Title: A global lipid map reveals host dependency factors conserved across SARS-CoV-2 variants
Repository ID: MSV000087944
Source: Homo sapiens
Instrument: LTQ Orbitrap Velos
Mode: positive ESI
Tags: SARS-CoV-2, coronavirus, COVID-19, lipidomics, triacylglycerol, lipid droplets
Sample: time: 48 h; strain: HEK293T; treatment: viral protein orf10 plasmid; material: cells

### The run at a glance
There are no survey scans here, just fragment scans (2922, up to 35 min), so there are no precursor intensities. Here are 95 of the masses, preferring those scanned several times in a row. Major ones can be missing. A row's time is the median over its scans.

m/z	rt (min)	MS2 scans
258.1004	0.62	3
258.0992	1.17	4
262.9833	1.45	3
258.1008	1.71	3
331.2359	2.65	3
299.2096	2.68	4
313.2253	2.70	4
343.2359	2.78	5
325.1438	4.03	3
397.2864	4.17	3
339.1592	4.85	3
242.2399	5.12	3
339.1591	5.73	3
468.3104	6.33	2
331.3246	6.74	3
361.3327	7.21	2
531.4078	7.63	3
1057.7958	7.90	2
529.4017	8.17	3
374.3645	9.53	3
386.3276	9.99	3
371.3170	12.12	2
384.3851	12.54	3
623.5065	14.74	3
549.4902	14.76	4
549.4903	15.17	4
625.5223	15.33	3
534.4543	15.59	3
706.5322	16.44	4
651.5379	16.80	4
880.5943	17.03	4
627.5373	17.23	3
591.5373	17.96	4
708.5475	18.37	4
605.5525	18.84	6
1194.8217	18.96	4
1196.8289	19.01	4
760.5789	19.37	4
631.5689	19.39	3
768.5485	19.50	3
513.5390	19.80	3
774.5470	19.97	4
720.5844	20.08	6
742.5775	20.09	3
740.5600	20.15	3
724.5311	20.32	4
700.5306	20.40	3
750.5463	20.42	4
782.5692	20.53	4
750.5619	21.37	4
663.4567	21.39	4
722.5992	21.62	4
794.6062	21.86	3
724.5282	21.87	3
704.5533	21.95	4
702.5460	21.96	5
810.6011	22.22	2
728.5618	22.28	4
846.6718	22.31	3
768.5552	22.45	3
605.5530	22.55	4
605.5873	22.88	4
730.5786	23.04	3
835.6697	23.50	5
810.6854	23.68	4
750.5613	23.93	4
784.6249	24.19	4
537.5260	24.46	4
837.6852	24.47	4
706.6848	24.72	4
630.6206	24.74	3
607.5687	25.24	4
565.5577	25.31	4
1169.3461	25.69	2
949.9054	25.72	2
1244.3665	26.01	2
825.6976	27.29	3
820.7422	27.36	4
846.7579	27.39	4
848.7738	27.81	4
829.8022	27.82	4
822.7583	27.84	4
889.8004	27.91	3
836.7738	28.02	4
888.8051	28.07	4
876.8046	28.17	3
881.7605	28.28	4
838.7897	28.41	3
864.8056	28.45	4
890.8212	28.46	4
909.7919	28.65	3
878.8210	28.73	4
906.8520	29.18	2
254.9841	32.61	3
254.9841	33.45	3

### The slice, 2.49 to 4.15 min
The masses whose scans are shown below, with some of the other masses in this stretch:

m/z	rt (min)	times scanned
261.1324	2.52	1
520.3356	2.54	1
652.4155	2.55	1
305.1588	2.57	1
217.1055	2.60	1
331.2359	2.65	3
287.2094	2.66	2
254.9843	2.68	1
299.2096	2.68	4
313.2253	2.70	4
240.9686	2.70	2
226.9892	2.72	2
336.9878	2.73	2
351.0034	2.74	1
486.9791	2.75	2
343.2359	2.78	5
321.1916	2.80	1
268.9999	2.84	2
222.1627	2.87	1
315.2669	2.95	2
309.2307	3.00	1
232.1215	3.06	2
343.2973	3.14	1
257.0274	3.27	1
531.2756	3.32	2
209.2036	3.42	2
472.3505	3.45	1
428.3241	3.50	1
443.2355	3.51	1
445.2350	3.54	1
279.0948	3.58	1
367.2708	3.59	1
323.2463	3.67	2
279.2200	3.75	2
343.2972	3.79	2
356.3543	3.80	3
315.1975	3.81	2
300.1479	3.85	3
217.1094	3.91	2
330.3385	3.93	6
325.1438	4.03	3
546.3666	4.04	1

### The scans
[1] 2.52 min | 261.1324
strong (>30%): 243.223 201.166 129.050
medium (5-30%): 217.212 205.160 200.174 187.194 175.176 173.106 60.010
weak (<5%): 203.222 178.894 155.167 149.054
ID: Tentative composition C10H22NaO6+. This scan alone may not settle the call. Much of the strong signal is not assigned to this ion.

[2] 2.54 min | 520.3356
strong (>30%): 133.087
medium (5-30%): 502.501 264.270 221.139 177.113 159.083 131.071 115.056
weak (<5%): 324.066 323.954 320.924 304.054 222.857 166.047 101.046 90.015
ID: Likely undecaethylene glycol, OCCOCCOCCOCCOCCOCCOCCOCCOCCOCCOCCO (C22H46O12, [M+NH4]+). Likely class: Organooxygen compounds.
Structure candidates for C22H46O12 [M+NH4]+, most likely first: 79% undecaethylene glycol, OCCOCCOCCOCCOCCOCCOCCOCCOCCOCCOCCO | 21% none of these
Assigned peaks: 264.270 C18H34N+ | 221.139 C10H21O5+ (*CCOCCOCCOCCOCCO) | 177.113 C8H17O4+ (*CCOCCOCCOCCO) | 133.087 C6H13O3+ (*CCOCCOCCO) | 131.071 C6H11O3+

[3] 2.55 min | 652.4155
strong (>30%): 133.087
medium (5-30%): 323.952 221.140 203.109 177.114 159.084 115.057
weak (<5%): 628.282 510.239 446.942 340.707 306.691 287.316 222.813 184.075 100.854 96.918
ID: Likely HO-PEG14-OH, OCCOCCOCCOCCOCCOCCOCCOCCOCCOCCOCCOCCOCCOCCO (C28H58O15, [M+NH4]+). This scan alone may not settle the call.
Structure candidates for C28H58O15 [M+NH4]+, most likely first: 72% HO-PEG14-OH, OCCOCCOCCOCCOCCOCCOCCOCCOCCOCCOCCOCCOCCOCCO | 28% none of these
Assigned peaks: 221.140 C10H21O5+ (*CCOCCOCCOCCOCCO) | 177.114 C8H17O4+ (*CCOCCOCCOCCO) | 133.087 C6H13O3+ (*CCOCCOCCO)

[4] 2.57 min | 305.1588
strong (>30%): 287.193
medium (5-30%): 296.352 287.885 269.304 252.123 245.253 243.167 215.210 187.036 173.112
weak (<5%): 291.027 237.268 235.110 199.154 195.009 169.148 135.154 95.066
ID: Tentative composition C12H26NaO7+. Another ion of the same compound would help confirm this. Much of the strong signal is not assigned to this ion.

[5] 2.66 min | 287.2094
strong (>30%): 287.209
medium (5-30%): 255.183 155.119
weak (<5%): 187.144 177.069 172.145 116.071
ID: Formula candidates: C13H27N4O3+ 0.24. Precursor loses CH4O to 255.183. Low-mass fragments fit 172.145 C8H18N3O+, 155.119 C8H15N2O+, 116.071 C5H10NO2+.

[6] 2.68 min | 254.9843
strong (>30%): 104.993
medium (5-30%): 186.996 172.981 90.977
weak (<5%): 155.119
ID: Probably not a sample metabolite as such: salt cluster ion, C5H7O6Na4+.

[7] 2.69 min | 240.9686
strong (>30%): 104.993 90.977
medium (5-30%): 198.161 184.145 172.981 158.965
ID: Probably not a sample metabolite as such: salt cluster ion, C4H5O6Na4+.

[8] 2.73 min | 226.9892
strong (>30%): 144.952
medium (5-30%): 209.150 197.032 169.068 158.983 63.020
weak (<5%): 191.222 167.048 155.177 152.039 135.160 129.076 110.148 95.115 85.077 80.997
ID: Likely inorganic or metal-containing ion.

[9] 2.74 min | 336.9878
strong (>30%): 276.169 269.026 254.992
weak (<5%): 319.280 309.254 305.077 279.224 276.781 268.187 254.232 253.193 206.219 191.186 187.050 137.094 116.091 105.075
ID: Likely inorganic or metal-containing ion. This scan alone may not settle the call.

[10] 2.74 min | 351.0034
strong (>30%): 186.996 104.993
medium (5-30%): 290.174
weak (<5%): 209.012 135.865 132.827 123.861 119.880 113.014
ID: Probably not a sample metabolite as such: salt cluster ion, C8H12O8Na5+.

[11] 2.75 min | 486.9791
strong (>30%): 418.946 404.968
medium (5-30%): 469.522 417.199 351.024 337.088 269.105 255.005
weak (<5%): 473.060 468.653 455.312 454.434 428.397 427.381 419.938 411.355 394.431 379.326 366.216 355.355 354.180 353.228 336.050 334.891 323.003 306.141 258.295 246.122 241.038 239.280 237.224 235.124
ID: Probably not a sample metabolite as such: salt cluster ion, C10H12O10F3Na6+. This scan alone may not settle the call.

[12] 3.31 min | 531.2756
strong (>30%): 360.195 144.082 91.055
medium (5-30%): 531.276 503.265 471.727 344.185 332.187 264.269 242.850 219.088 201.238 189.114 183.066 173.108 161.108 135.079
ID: C30H30N10, [M+H]+, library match (level 2). SMILES c1ccc(Cn2cc(CN(Cc3cn(Cc4ccccc4)nn3)Cc3cn(Cc4ccccc4)nn3)nn2)cc1.
Assigned peaks: 531.276 C30H31N10+ (precursor) | 360.195 C20H22N7+ (*N(Cc1cn(Cc2ccccc2)nn1)Cc1cn(Cc2ccccc2)nn1) | 173.108 C11H13N2+ | 144.082 C10H10N+ | 91.055 C7H7+ benzyl/tropylium

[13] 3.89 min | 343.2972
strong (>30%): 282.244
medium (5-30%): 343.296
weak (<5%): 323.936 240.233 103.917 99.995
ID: Composition C19H39N2O3+; not identified further.
Assigned peaks: 343.296 C19H39N2O3+ (precursor) | 282.244 C17H32NO2+ loss of C2H7NO

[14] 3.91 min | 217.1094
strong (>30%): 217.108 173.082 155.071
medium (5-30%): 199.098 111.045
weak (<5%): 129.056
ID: Precursor loses H2O to 199.098. Low-mass fragments fit 173.082 C8H13O4+, 155.071 C8H11O3+, 111.045 C6H7O2+.

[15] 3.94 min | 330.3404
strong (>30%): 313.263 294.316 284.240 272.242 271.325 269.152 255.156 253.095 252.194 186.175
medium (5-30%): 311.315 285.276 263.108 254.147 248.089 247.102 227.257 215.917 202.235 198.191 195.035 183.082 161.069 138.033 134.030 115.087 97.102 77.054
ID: Low-mass fragments fit 115.087 C5H11N2O+, 97.102 C7H13+.

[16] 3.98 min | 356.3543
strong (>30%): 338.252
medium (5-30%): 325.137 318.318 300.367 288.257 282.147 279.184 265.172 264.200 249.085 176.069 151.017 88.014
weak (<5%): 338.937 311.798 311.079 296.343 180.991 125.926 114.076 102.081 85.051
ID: Tentative composition C22H46NO2+. This scan alone may not settle the call. Much of the strong signal is not assigned to this ion.

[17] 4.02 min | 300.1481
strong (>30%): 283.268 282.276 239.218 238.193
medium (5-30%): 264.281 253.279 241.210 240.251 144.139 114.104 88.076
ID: Low-mass fragments fit 144.139 C8H18NO+, 88.076 C4H10NO+.

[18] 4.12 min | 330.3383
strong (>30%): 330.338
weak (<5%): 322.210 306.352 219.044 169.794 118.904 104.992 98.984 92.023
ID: Tentative composition C20H44NO2+.

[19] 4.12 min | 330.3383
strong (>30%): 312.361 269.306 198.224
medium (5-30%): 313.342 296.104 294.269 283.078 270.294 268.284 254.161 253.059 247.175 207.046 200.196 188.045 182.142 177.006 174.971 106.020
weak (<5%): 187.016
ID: Tentative composition C20H44NO2+. This scan alone may not settle the call. Much of the strong signal is not assigned to this ion.

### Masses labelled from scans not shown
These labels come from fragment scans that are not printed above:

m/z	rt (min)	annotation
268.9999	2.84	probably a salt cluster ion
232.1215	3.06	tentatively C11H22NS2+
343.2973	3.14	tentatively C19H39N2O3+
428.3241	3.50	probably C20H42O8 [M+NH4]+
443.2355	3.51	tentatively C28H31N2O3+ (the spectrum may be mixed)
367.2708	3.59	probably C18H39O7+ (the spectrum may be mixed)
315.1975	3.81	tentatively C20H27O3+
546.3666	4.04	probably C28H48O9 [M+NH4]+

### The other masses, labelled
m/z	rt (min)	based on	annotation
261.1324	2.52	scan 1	tentatively C10H22NaO6+ (the spectrum may be mixed)
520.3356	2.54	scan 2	likely undecaethylene glycol, C22H46O12 [M+NH4]+, usually a lab contaminant
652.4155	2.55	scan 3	likely HO-PEG14-OH, C28H58O15 [M+NH4]+, usually a lab contaminant
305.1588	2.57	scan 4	tentatively C12H26NaO7+ (the spectrum may be mixed)
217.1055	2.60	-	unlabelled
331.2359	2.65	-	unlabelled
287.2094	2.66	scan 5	unlabelled
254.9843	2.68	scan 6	probably a salt cluster ion
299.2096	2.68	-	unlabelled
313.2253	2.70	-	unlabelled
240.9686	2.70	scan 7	probably a salt cluster ion
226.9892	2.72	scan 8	probably an inorganic or metal-containing ion
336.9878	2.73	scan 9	probably an inorganic or metal-containing ion
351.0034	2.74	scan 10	probably a salt cluster ion
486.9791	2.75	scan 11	probably a salt cluster ion
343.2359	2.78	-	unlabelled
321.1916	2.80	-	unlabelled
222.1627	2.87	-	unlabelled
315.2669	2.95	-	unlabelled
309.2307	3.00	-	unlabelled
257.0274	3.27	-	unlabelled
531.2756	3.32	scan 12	putatively c1ccc(Cn2cc(CN(Cc3cn(Cc4ccccc4)nn3)Cc3cn(Cc4ccccc4)nn3)nn2)cc1, C30H30N10 [M+H]+, usually a lab contaminant
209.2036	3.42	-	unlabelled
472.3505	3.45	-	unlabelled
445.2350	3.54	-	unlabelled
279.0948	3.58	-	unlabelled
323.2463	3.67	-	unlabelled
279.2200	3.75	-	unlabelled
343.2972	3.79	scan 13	C19H39N2O3+
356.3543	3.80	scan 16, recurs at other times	tentatively C22H46NO2+ (the spectrum may be mixed) (perhaps background, or a peak's tail)
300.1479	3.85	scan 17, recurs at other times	unlabelled (perhaps background, or a peak's tail)
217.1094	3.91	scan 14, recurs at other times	unlabelled (perhaps background, or a peak's tail)
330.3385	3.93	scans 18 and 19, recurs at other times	tentatively C20H44NO2+ (perhaps background, or a peak's tail)
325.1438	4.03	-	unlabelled